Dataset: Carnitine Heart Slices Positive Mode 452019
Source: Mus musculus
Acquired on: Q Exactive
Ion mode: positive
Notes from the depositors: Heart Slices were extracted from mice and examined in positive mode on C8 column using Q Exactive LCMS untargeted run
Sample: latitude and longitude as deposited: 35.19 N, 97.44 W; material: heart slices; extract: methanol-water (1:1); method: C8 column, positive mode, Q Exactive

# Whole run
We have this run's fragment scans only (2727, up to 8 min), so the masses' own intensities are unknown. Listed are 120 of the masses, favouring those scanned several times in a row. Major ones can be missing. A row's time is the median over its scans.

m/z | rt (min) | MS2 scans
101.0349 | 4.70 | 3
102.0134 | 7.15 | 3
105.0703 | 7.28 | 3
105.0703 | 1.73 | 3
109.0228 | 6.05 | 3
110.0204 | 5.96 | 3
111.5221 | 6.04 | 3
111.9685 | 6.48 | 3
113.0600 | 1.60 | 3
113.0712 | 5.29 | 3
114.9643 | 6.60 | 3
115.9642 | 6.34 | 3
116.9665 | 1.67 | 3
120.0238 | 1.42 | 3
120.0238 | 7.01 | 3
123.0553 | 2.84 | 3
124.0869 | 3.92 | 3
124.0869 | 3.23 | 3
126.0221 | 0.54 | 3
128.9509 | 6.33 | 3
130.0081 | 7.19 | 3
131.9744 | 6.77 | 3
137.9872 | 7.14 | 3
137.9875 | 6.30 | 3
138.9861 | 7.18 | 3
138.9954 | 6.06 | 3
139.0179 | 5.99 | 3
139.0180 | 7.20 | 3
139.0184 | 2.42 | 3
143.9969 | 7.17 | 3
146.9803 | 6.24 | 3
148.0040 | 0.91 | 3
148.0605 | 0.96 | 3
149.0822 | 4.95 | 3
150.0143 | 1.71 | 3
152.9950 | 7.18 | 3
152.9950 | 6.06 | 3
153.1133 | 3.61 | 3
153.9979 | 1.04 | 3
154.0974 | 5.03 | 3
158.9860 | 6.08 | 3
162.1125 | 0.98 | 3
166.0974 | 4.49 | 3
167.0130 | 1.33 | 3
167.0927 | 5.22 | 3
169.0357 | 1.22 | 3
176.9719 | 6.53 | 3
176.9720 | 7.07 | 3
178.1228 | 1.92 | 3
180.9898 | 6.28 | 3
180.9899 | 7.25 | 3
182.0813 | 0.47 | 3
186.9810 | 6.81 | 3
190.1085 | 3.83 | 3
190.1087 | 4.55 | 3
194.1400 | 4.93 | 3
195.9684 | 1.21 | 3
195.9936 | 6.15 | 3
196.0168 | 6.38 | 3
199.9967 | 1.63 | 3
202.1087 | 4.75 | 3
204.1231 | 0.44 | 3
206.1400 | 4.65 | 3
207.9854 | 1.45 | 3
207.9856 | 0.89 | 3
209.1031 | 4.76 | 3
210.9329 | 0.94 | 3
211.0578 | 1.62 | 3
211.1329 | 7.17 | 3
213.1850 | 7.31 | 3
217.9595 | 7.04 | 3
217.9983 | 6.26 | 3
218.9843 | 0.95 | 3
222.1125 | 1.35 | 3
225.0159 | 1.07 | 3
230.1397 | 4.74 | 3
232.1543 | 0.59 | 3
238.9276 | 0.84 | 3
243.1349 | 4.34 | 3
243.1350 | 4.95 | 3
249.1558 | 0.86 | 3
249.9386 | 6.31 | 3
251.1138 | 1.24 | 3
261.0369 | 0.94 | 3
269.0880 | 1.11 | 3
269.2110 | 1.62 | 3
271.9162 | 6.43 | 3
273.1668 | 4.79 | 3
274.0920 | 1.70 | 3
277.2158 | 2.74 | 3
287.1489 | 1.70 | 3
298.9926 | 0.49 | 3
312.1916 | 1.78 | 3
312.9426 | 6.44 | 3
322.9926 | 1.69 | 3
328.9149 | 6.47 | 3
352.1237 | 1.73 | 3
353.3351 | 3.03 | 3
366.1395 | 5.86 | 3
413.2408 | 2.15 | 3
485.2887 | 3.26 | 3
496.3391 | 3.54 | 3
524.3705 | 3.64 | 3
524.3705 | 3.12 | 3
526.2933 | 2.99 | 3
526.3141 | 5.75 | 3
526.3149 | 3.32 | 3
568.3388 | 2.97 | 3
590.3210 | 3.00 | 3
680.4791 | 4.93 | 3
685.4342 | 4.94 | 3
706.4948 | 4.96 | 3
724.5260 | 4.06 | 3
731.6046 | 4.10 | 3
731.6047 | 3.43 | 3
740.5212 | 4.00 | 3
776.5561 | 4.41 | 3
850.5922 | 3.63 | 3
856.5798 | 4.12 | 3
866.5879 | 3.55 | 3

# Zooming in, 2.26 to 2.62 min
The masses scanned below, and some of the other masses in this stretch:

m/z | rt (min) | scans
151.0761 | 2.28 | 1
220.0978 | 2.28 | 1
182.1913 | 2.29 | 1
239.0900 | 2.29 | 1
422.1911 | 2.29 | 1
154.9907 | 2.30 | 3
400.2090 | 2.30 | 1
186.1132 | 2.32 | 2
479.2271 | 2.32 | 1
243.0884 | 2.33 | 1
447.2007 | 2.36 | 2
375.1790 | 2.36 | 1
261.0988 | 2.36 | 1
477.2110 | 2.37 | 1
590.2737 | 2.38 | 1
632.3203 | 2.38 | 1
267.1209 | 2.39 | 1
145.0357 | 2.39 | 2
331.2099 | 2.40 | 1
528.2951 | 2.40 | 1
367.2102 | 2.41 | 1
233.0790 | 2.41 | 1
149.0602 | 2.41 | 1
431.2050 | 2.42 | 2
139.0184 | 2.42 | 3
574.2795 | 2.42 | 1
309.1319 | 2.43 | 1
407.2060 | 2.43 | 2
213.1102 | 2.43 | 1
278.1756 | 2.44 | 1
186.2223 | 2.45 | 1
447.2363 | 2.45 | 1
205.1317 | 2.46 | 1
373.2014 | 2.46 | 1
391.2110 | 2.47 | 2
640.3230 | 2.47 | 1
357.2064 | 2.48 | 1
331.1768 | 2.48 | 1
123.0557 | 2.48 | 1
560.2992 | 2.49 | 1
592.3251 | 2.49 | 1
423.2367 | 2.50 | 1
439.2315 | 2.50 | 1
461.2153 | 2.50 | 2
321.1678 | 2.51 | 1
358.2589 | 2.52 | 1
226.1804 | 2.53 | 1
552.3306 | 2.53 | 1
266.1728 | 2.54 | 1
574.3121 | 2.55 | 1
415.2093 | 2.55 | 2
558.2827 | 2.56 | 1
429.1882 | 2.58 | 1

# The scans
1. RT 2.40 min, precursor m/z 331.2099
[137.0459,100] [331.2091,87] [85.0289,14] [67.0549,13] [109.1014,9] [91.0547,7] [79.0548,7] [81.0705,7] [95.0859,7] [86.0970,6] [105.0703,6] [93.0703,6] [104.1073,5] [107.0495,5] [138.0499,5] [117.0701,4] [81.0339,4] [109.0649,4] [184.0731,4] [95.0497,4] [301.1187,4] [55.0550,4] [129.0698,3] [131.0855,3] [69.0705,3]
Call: Best ion formula, uncertain: C15H32NaO6+. This ion alone may not settle the call.

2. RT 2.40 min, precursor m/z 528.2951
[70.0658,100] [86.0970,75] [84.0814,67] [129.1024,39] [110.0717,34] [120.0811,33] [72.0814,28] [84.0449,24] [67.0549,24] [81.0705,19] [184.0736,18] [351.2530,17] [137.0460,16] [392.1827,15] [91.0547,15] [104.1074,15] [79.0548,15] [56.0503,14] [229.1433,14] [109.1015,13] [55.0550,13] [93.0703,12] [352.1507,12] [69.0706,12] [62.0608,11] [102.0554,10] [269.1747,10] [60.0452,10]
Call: Small ions: 120.0811 C8H10N+, 86.0970 C5H12N+, 84.0814 C5H10N+, 72.0814 C4H10N+, 70.0658 C4H8N+.

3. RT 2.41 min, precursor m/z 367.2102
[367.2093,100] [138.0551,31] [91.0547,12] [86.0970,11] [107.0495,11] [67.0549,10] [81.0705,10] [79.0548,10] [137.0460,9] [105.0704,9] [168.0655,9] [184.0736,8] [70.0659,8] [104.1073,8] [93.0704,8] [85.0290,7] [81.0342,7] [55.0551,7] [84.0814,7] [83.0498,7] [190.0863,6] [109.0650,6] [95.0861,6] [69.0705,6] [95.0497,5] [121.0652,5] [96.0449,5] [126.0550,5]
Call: Small ions: 107.0495 C7H7O+, 91.0547 C7H7+, 86.0970 C5H12N+, 81.0705 C6H9+, 67.0549 C5H7+.

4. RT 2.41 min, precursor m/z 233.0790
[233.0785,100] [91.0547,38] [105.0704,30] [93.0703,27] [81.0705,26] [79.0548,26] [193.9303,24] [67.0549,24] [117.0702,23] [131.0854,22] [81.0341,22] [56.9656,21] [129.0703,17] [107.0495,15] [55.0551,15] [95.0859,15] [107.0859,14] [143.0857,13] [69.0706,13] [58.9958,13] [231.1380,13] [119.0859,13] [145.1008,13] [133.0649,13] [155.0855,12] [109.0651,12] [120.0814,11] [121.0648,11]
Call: Small ions: 105.0704 C8H9+, 93.0703 C7H9+, 91.0547 C7H7+, 81.0705 C6H9+, 79.0548 C6H7+.

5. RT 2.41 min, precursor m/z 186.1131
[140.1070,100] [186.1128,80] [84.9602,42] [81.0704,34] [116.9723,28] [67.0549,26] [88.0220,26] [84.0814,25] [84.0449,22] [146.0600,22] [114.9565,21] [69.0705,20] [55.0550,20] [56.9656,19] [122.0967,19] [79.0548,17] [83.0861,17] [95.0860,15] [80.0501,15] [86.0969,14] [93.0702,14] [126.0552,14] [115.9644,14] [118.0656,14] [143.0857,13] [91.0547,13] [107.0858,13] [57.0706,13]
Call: Neutral losses: CH2O2 + H2O to 122.0967, C5H7NO3 to 57.0706. Peaks explained: 140.1070 C8H14NO+, 81.0704 C6H9+. C9H16NO3+; most likely C9H15NO3 as [M+H]+. No structure assigned. (p = 0.78)

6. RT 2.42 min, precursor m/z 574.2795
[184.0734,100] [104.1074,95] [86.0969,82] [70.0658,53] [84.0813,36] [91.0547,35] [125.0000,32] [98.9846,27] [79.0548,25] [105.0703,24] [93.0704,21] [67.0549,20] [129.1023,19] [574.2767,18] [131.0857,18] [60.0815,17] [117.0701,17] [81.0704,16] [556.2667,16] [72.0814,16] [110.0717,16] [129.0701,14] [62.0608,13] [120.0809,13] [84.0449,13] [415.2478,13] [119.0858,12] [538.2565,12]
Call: Small ions: 104.1074 C5H14NO+, 91.0547 C7H7+, 86.0969 C5H12N+, 84.0813 C5H10N+, 70.0658 C4H8N+.

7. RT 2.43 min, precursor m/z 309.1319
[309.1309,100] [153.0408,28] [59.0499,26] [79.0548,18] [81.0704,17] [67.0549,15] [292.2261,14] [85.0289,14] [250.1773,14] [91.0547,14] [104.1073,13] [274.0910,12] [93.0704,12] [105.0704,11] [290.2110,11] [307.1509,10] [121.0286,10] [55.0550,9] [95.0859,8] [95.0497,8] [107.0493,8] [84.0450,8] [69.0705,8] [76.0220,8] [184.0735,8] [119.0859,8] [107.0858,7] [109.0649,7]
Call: Small ions: 85.0289 C4H5O2+, 81.0704 C6H9+, 79.0548 C6H7+, 67.0549 C5H7+, 59.0499 C3H7O+.

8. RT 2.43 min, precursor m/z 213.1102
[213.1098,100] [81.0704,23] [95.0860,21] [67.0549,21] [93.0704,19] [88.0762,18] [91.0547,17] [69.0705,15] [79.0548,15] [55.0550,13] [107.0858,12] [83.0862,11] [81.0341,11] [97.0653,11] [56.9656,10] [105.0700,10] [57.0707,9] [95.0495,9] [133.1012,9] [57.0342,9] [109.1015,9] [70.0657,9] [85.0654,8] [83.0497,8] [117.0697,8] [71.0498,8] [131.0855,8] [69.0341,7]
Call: Small ions: 88.0762 C4H10NO+, 83.0862 C6H11+, 69.0705 C5H9+, 57.0707 C4H9+, 55.0550 C4H7+.

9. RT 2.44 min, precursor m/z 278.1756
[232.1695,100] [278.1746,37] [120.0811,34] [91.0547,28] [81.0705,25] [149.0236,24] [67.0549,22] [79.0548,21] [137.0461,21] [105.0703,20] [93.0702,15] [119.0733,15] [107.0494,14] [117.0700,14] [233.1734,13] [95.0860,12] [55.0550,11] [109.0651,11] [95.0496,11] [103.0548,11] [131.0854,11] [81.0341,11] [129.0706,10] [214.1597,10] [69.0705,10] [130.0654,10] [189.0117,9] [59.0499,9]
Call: Neutral losses: CH2O2 + H2O to 214.1597. C16H24NO3+; most likely C16H23NO3 as [M+H]+. No structure assigned. (p = 0.89)

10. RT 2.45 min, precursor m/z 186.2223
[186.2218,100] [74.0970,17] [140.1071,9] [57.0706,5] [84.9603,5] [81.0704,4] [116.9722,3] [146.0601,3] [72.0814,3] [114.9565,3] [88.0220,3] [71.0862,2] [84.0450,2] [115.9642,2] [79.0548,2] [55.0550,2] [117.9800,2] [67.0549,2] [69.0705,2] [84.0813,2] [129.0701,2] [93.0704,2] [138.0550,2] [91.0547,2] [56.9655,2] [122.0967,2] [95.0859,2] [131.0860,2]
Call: Assigned product ions: 74.0970 C4H12N+, 57.0706 C4H9+. Best ion formula, uncertain: C12H28N+.

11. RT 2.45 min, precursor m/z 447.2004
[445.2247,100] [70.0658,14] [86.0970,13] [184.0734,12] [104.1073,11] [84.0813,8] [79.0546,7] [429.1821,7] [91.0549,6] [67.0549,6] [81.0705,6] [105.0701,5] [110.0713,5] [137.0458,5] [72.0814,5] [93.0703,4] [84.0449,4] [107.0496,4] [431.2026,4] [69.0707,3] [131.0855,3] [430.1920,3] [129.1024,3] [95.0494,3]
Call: Small ions: 104.1073 C5H14NO+, 86.0970 C5H12N+, 84.0813 C5H10N+, 79.0546 C6H7+, 70.0658 C4H8N+.

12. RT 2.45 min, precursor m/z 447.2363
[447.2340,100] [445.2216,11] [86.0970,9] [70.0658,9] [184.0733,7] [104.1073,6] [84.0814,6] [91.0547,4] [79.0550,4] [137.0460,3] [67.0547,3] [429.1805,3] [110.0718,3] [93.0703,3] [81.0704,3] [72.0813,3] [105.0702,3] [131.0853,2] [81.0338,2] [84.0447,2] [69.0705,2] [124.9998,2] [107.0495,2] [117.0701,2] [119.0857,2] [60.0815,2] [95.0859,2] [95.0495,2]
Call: Small ions: 104.1073 C5H14NO+, 91.0547 C7H7+, 86.0970 C5H12N+, 84.0814 C5H10N+, 70.0658 C4H8N+.

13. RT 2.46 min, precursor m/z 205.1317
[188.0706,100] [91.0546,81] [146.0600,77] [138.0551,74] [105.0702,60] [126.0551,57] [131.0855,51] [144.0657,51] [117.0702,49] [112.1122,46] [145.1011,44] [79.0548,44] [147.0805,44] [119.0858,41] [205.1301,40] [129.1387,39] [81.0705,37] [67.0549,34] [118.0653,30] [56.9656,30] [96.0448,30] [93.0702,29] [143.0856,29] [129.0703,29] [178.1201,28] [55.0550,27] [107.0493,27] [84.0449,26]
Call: Neutral losses: C3H9N to 146.0600. Best ion formula, uncertain: C10H18N2NaO+. A better scan would help confirm this. (p = 0.81)

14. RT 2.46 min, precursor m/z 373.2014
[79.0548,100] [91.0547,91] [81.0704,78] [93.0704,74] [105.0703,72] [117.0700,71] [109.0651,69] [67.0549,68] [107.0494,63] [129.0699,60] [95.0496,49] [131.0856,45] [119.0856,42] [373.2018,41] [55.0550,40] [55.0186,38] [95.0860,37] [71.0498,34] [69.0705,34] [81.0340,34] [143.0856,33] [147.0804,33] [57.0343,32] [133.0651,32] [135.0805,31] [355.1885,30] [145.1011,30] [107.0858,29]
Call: Small ions: 105.0703 C8H9+, 93.0704 C7H9+, 91.0547 C7H7+, 81.0704 C6H9+, 79.0548 C6H7+.

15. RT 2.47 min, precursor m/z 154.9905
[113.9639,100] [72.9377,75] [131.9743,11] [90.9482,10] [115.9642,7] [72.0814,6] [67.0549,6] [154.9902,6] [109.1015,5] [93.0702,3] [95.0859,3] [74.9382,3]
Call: Likely iron adduct ion: FeC4H7N2O+. (p = 0.94)

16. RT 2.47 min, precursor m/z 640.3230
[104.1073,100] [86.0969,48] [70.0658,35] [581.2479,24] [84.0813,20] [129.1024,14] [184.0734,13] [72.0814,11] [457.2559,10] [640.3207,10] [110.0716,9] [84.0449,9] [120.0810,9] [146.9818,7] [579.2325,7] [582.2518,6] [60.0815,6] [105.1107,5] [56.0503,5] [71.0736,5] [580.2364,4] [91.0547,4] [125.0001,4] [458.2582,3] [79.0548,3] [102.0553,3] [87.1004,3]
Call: Best ion formula, uncertain: C30H52NNaO10P+. This ion alone may not settle the call. (p = 0.54)

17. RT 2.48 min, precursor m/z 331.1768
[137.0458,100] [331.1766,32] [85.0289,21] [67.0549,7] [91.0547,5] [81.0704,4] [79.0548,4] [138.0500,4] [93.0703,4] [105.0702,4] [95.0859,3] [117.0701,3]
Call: Candidate ion formulas, none certain: C17H23N4O3+, score 0.72. Top candidate: [M+H]+ of C17H22N4O3. If C17H23N4O3+: assigned ions: 137.0458 C5H5N4O+, 85.0289 C4H5O2+, 67.0549 C5H7+.

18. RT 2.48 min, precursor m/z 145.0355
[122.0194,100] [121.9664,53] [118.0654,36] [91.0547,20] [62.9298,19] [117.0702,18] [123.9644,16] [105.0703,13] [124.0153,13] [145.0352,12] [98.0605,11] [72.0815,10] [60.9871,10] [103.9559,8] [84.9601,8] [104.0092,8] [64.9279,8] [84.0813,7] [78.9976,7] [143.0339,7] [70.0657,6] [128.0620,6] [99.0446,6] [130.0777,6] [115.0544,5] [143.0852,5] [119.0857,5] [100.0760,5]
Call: Small ions: 99.0446 C5H7O2+.

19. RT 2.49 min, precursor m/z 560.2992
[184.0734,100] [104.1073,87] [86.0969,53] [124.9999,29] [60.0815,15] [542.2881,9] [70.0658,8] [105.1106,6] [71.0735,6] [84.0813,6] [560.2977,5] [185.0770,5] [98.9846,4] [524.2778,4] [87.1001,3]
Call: Small ions: 104.1073 C5H14NO+, 86.0969 C5H12N+, 84.0813 C5H10N+, 70.0658 C4H8N+, 60.0815 C3H10N+.

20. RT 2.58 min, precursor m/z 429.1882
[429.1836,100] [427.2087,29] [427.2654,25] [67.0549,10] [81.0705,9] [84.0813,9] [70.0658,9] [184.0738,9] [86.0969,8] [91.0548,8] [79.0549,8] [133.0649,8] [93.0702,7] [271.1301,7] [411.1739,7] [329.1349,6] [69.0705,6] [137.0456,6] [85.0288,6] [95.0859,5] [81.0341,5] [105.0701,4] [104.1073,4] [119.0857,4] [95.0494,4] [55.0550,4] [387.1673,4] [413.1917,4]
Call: Small ions: 86.0969 C5H12N+, 84.0813 C5H10N+, 81.0705 C6H9+, 70.0658 C4H8N+, 67.0549 C5H7+.

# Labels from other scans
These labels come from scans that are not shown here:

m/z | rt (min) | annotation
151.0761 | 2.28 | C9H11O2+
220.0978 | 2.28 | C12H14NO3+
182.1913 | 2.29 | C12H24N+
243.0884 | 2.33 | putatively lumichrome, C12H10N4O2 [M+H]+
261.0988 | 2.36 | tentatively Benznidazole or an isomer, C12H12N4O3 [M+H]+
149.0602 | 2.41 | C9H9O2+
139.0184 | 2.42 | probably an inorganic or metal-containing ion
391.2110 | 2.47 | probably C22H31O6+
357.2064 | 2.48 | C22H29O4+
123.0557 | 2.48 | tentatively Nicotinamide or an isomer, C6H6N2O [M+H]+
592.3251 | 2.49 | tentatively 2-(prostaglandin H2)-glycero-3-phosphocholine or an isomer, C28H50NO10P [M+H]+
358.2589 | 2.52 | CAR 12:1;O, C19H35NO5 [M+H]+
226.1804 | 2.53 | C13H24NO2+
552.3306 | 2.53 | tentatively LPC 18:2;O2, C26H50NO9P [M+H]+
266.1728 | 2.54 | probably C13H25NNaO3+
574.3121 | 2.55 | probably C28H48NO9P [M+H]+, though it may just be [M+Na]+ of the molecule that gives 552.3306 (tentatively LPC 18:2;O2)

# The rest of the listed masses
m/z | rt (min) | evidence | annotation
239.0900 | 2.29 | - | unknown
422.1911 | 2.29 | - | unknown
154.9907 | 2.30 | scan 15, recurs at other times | probably an iron adduct ion (perhaps background, or a peak's tail)
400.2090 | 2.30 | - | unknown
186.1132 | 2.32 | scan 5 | probably C9H15NO3 [M+H]+
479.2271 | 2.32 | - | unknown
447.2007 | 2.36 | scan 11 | unknown
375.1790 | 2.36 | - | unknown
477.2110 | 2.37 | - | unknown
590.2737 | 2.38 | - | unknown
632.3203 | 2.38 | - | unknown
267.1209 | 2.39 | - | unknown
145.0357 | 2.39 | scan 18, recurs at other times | unknown (perhaps background, or a peak's tail)
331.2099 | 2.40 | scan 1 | tentatively C15H32NaO6+
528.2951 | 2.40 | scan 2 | unknown
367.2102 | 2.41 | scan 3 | unknown
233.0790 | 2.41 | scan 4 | unknown
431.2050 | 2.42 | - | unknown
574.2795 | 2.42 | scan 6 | unknown
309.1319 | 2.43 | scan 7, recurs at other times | unknown (perhaps background, or a peak's tail)
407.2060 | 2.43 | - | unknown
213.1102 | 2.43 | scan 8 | unknown
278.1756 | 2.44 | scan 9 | probably C16H23NO3 [M+H]+
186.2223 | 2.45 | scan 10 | tentatively C12H28N+
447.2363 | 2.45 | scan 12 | unknown
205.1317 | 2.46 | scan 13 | tentatively C10H18N2NaO+
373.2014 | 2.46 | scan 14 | unknown
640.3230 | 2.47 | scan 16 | tentatively C30H52NNaO10P+
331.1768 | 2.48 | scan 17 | unknown
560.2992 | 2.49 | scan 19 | unknown
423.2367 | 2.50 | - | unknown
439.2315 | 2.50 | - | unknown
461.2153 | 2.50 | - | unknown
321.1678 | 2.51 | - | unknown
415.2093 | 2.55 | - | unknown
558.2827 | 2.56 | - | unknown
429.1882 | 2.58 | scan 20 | unknown